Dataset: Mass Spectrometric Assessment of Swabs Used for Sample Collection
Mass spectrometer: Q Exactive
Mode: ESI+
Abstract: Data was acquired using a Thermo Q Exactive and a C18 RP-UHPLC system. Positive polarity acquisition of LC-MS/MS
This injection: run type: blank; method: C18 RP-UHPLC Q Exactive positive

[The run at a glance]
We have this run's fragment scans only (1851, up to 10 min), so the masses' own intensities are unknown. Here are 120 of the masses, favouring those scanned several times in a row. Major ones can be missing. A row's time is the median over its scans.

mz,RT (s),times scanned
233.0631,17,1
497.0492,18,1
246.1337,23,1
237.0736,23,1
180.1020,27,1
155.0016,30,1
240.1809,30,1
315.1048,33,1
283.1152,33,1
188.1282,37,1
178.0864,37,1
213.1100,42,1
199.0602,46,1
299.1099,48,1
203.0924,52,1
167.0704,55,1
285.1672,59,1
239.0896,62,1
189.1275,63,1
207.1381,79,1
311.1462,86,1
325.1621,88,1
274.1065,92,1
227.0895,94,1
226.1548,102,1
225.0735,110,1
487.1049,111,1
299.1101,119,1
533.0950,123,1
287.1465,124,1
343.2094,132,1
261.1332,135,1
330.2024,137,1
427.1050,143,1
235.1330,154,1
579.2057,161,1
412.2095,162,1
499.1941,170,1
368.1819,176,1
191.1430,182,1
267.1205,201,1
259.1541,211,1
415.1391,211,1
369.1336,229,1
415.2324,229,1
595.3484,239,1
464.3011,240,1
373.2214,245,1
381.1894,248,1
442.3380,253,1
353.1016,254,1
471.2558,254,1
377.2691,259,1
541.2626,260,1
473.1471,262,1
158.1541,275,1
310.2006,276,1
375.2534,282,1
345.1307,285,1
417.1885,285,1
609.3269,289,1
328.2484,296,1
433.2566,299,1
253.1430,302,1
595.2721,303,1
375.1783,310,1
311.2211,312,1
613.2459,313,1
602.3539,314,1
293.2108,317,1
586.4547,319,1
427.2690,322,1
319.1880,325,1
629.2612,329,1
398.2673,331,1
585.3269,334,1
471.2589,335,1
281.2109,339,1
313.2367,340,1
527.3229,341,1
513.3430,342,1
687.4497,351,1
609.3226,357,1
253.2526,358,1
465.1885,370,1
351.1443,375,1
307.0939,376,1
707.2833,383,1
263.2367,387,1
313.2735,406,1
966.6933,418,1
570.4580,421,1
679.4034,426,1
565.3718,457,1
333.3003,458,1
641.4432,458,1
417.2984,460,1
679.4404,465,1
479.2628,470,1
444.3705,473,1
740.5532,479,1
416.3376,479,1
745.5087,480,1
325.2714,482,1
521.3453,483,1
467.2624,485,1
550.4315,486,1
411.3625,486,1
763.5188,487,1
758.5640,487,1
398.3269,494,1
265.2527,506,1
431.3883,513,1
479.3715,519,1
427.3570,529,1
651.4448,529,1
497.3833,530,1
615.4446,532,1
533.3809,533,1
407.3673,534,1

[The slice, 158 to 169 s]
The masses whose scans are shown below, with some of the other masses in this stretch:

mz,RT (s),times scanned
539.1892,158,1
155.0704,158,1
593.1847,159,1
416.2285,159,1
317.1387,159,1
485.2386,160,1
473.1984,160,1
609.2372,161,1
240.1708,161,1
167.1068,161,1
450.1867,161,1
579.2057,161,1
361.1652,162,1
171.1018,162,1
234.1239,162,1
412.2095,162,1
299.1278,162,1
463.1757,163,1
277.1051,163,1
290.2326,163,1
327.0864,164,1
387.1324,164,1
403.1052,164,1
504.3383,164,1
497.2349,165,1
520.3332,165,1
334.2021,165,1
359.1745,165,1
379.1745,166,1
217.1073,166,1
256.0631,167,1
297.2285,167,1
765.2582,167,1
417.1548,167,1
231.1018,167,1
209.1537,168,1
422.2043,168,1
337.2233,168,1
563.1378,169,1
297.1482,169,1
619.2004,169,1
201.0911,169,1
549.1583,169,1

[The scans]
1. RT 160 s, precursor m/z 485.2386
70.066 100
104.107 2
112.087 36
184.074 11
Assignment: Low-mass fragments fit 112.087 C5H10N3+, 70.066 C4H8N+.

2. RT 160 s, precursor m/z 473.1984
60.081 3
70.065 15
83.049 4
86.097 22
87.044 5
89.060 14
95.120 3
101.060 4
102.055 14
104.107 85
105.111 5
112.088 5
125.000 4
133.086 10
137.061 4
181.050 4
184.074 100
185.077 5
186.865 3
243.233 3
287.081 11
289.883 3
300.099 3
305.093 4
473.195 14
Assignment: Low-mass fragments fit 133.086 C6H13O3+, 104.107 C5H14NO+, 102.055 C4H8NO2+, 89.060 C4H9O2+, 86.097 C5H12N+, 70.065 C4H8N+.

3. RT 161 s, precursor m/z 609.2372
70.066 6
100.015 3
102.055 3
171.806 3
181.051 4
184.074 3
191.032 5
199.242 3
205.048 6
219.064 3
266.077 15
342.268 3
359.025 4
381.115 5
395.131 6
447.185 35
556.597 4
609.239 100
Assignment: Mass differences fit C6H10O5 to 447.185. Low-mass fragments fit 102.055 C4H8NO2+, 70.066 C4H8N+.

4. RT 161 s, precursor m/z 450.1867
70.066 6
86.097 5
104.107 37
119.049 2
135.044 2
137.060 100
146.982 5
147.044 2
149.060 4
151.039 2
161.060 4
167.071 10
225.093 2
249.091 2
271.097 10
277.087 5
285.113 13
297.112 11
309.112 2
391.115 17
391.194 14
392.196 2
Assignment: Likely the lipid LPC 9:1;O2 (C17H34NO9P, [M+Na]+). Estimated probability 0.84.
Annotated peaks: m/z 70.066 C4H8N+ | m/z 86.097 C5H12N+ | m/z 104.107 C5H14NO+ | m/z 137.060 C8H9O2+ | m/z 146.982 C2H5NaO4P+ | m/z 149.060 C9H9O2+ | m/z 161.060 C10H9O2+ | m/z 167.071 C9H11O3+ | m/z 297.112 C14H20NO4P+•

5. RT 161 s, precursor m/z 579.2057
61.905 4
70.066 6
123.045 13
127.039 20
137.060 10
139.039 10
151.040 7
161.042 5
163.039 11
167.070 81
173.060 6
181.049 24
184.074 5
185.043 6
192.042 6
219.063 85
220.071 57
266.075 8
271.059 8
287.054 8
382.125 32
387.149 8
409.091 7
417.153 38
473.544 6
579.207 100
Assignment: Ion formula probably C26H36NaO13+. Estimated probability 0.52.
Annotated peaks: m/z 123.045 C7H7O2+ | m/z 127.039 C6H7O3+ | m/z 137.060 C8H9O2+ | m/z 139.039 C7H7O3+ | m/z 151.040 C8H7O3+ | m/z 161.042 C4H10NaO5+ | m/z 163.039 C9H7O3+ | m/z 167.070 C9H11O3+ | m/z 173.060 C11H9O2+ | m/z 181.049 C9H9O4+ | m/z 185.043 C6H10NaO5+ | m/z 219.063 C10H12NaO4+ | m/z 220.071 C10H13NaO4+• | m/z 271.059 C13H12NaO5+ | m/z 287.054 C13H12NaO6+ | m/z 382.125 C16H23NaO9+• | m/z 417.153 C20H26NaO8+ | m/z 579.207 C26H36NaO13+ precursor

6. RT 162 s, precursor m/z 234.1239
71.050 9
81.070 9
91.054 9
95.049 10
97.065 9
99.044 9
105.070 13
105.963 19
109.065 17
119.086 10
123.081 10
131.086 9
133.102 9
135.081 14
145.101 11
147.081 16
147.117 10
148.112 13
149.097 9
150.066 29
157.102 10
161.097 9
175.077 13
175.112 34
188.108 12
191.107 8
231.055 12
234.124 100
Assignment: Low-mass fragments fit 157.102 C12H13+, 149.097 C10H13O+, 148.112 C10H14N+, 145.101 C11H13+, 135.081 C9H11O+, 133.102 C10H13+, 131.086 C10H11+, 123.081 C8H11O+, 119.086 C9H11+, 109.065 C7H9O+, 105.070 C8H9+, 99.044 C5H7O2+, 97.065 C6H9O+, 95.049 C6H7O+, 91.054 C7H7+, 81.070 C6H9+, 71.050 C4H7O+.

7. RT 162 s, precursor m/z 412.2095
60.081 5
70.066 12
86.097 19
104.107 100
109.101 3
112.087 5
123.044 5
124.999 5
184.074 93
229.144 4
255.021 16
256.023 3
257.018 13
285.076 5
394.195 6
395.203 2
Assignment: A weak lead: LPC 9:1;O, C17H34NO8P, [M+H]+. Estimated probability 0.74.
Annotated peaks: m/z 60.081 C3H10N+ | m/z 70.066 C4H8N+ | m/z 86.097 C5H12N+ | m/z 104.107 C5H14NO+ | m/z 123.044 C7H7O2+ | m/z 124.999 C2H6O4P+ | m/z 184.074 C5H15NO4P+ | m/z 229.144 C12H21O4+

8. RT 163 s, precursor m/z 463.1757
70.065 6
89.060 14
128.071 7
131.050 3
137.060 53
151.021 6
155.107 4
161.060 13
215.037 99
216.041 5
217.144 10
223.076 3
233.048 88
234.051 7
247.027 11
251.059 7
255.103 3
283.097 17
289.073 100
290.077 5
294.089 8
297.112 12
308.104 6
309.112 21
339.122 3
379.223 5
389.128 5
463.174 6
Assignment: Low-mass fragments fit 128.071 C6H10NO2+, 89.060 C4H9O2+, 70.065 C4H8N+.

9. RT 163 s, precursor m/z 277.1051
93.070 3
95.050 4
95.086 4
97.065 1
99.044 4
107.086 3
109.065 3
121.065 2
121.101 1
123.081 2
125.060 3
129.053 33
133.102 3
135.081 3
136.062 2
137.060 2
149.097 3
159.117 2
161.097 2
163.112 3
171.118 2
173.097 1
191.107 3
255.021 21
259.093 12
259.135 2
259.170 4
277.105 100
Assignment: C13H18NaO5+; most likely C13H18O5 as [M+Na]+. No structure assigned. Estimated probability 0.77.
Annotated peaks: m/z 93.070 C7H9+ | m/z 95.050 C6H7O+ | m/z 95.086 C7H11+ | m/z 97.065 C6H9O+ | m/z 99.044 C5H7O2+ | m/z 107.086 C8H11+ | m/z 109.065 C7H9O+ | m/z 121.065 C8H9O+ | m/z 123.081 C8H11O+ | m/z 125.060 C7H9O2+ | m/z 129.053 C4H10NaO3+ | m/z 133.102 C10H13+ | m/z 135.081 C9H11O+ | m/z 137.060 C8H9O2+ | m/z 149.097 C10H13O+ | m/z 159.117 C12H15+ | m/z 161.097 C11H13O+ | m/z 163.112 C11H15O+ | m/z 173.097 C12H13O+ | m/z 191.107 C12H15O2+ loss of CH3NaO3 | m/z 277.105 C13H18NaO5+ precursor

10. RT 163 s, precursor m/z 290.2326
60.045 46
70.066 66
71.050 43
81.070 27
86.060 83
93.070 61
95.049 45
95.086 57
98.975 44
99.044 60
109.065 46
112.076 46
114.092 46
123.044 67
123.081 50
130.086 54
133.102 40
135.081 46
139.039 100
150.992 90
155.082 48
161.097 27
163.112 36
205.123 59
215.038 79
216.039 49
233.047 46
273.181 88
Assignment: Low-mass fragments fit 130.086 C6H12NO2+, 114.092 C6H12NO+, 86.060 C4H8NO+, 81.070 C6H9+, 71.050 C4H7O+, 70.066 C4H8N+, 60.045 C2H6NO+.

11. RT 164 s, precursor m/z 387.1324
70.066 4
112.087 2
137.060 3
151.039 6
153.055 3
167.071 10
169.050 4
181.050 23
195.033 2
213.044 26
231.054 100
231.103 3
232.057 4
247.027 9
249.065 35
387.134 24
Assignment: Ranked ion formulas (unconfirmed): C15H23N4O6S+, score 0.18.

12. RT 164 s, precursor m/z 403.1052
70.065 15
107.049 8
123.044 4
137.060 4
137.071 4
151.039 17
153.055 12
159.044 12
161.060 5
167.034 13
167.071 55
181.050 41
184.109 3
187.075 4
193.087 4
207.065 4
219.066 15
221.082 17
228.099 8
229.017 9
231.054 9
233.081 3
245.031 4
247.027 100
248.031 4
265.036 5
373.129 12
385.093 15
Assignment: Ranked ion formulas (unconfirmed): C20H20ClN2O5+, score 0.61. The first would be C20H19ClN2O5 as [M+H]+. Assuming C20H20ClN2O5+: peaks explained: 247.027 C12H8ClN2O2+, 231.054 C9H12ClN2O3+, 229.017 C12H6ClN2O+, 221.082 C12H13O4+, 219.066 C12H11O4+, 193.087 C11H13O3+, 181.050 C9H9O4+, 167.071 C9H11O3+, 167.034 C8H7O4+, 161.060 C10H9O2+, 159.044 C10H7O2+, 153.055 C8H9O3+, 151.039 C8H7O3+, 137.060 C8H9O2+, 107.049 C7H7O+, 70.065 C4H8N+.

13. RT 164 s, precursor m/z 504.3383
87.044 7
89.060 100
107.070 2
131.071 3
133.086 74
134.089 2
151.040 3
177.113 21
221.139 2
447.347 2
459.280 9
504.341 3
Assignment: Tentatively CCOCCOCCOCCOCCOCCOCCOCCOCCOCCOCCO (C22H46O11, [M+NH4]+). Estimated probability 0.64.
Candidates for C22H46O11 [M+NH4]+, with the chance of each: CCOCCOCCOCCOCCOCCOCCOCCOCCOCCOCCO, p=0.64 | OCCOCCOCCOCCOCCCCOCCOCCOCCOCCOCCO, p=0.03 | not listed, p=0.33
Annotated peaks: m/z 87.044 C4H7O2+ | m/z 89.060 C4H9O2+ | m/z 133.086 C6H13O3+ | m/z 177.113 C8H17O4+ | m/z 459.280 C20H43O11+ loss of C2H7N | m/z 504.341 C22H50NO11+ precursor

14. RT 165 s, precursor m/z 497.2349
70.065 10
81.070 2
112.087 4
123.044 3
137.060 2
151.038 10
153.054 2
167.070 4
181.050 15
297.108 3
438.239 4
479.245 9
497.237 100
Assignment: Low-mass fragments fit 137.060 C8H9O2+, 112.087 C5H10N3+, 81.070 C6H9+, 70.065 C4H8N+.

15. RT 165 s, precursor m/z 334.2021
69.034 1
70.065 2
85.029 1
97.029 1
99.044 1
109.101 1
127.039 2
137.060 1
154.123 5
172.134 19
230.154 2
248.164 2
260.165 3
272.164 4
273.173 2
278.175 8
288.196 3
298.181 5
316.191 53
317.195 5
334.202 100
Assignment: Tentatively Drotebanol, COc1ccc2c(c1OC)C13CCN(C)C(C2)C1(O)CCC(O)C3 (C19H27NO4, [M+H]+). Estimated probability 0.60.
Candidates for C19H27NO4 [M+H]+, with the chance of each: Drotebanol, COc1ccc2c(c1OC)C13CCN(C)C(C2)C1(O)CCC(O)C3, p=0.60 | Methiosetin, CC(O)C1C(=O)C(=C(O)C2C(C)C=CC3CCCCC32)C(=O)N1C, p=0.08 | not listed, p=0.32
Annotated peaks: m/z 154.123 C9H16NO+ | m/z 172.134 C9H18NO2+ | m/z 248.164 C15H22NO2+ loss of C4H6O2 | m/z 260.165 C16H22NO2+ loss of C3H6O2 | m/z 272.164 C17H22NO2+ loss of C2H6O2 | m/z 278.175 C16H24NO3+ loss of C3H4O | m/z 288.196 C18H26NO2+ loss of CH2O2 | m/z 298.181 C19H24NO2+ loss of 2 H2O | m/z 316.191 C19H26NO3+ loss of H2O | m/z 334.202 C19H28NO4+ precursor

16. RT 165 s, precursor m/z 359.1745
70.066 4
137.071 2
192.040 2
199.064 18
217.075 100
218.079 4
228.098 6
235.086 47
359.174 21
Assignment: Likely metal adduct ion. Estimated probability 0.77.

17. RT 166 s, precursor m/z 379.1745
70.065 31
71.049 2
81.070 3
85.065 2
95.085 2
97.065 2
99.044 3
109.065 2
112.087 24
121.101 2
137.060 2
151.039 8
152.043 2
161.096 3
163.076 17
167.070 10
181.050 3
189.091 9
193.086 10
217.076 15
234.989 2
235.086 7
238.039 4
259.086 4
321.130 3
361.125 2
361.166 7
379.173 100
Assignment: Low-mass fragments fit 112.087 C5H10N3+, 109.065 C7H9O+, 99.044 C5H7O2+, 97.065 C6H9O+, 95.085 C7H11+, 85.065 C5H9O+, 81.070 C6H9+, 71.049 C4H7O+, 70.065 C4H8N+. Ranked ion formulas (unconfirmed): C13H27N6O5S+, score 0.08.

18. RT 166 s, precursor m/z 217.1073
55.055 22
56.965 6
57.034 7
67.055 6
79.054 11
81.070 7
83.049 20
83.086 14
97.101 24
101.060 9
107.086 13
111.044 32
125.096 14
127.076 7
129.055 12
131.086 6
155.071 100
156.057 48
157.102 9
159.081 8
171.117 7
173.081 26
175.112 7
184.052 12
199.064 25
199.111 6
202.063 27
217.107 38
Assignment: Tentatively Lactone G (AA-DEG), O=C1CCCCC(=O)OCCOCCO1 (C10H16O5, [M+H]+). This scan alone may not settle the call. Estimated probability 0.58.
Candidates for C10H16O5 [M+H]+, with the chance of each: Lactone G (AA-DEG), O=C1CCCCC(=O)OCCOCCO1, p=0.58 | not listed, p=0.42
Annotated peaks: m/z 55.055 C4H7+ | m/z 57.034 C3H5O+ | m/z 67.055 C5H7+ | m/z 79.054 C6H7+ | m/z 81.070 C6H9+ | m/z 83.049 C5H7O+ | m/z 83.086 C6H11+ | m/z 97.101 C7H13+ | m/z 101.060 C5H9O2+ | m/z 107.086 C8H11+ | m/z 111.044 C6H7O2+ | m/z 127.076 C7H11O2+ loss of C3H6O3 | m/z 129.055 C6H9O3+ loss of C4H8O2 | m/z 155.071 C8H11O3+ loss of C2H6O2 | m/z 173.081 C8H13O4+ loss of C2H4O | m/z 217.107 C10H17O5+ precursor

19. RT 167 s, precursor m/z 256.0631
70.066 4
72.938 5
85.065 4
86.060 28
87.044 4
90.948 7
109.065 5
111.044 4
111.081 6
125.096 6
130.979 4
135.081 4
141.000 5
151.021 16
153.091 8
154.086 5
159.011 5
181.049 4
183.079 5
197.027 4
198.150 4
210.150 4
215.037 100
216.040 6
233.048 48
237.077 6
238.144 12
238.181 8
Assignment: Reads as iron adduct ion (FeC10H18NO3+). Estimated probability 0.50.

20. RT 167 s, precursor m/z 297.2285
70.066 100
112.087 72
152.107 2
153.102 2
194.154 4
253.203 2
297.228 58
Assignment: Ranked ion formulas (unconfirmed): C15H29N4O2+, score 0.72. The first would be C15H28N4O2 as [M+H]+. Assuming C15H29N4O2+: assigned ions: 112.087 C5H10N3+, 70.066 C4H8N+.

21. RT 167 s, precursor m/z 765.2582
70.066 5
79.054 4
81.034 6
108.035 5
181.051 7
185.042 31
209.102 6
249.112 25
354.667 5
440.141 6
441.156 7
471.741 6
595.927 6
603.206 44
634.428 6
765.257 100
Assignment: Mass differences fit C6H10O5 to 603.206. Low-mass fragments fit 81.034 C5H5O+, 79.054 C6H7+, 70.066 C4H8N+.

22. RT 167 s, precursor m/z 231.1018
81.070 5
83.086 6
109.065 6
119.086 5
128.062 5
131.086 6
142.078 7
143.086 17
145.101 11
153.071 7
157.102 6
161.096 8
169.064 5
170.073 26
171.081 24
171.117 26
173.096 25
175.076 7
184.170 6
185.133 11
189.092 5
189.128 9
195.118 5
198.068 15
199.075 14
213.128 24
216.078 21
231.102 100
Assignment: Mass differences fit CH4O to 199.075, C2H4O2 to 171.081, C2H2O3 to 157.102, C3H2O3 to 145.101. Low-mass fragments fit 171.117 C13H15+, 157.102 C12H13+, 153.071 C12H9+, 145.101 C11H13+, 143.086 C11H11+, 131.086 C10H11+, 119.086 C9H11+, 109.065 C7H9O+, 83.086 C6H11+, 81.070 C6H9+.

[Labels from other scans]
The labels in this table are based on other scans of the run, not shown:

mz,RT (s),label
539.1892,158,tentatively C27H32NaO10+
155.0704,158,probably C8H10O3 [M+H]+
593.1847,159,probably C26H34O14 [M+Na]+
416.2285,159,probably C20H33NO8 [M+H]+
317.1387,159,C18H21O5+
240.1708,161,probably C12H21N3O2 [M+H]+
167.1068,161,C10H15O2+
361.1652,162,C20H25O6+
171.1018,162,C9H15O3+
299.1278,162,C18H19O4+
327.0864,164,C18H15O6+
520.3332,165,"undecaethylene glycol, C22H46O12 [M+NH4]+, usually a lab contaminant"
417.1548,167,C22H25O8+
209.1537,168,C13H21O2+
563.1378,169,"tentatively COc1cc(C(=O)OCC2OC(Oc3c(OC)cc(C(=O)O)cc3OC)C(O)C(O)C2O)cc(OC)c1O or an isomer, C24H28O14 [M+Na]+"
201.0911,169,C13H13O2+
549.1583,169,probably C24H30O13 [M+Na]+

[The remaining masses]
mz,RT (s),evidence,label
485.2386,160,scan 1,not assigned
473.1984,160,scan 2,not assigned
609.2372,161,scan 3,not assigned
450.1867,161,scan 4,"likely LPC 9:1;O2, C17H34NO9P [M+Na]+"
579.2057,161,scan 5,tentatively C26H36NaO13+
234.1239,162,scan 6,not assigned
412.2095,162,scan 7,"tentatively LPC 9:1;O, C17H34NO8P [M+H]+"
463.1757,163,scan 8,not assigned
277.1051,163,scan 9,probably C13H18O5 [M+Na]+
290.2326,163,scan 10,not assigned
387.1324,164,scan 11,not assigned
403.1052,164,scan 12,not assigned
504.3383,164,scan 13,"tentatively CCOCCOCCOCCOCCOCCOCCOCCOCCOCCOCCO, C22H46O11 [M+NH4]+, usually a lab contaminant"
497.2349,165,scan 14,not assigned
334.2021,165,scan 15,"tentatively Drotebanol, C19H27NO4 [M+H]+"
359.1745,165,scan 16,probably a metal adduct ion
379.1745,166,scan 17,not assigned
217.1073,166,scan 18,"tentatively Lactone G (AA-DEG), C10H16O5 [M+H]+, usually a lab contaminant"
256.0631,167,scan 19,probably an iron adduct ion
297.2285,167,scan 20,not assigned
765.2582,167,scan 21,not assigned
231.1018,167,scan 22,not assigned
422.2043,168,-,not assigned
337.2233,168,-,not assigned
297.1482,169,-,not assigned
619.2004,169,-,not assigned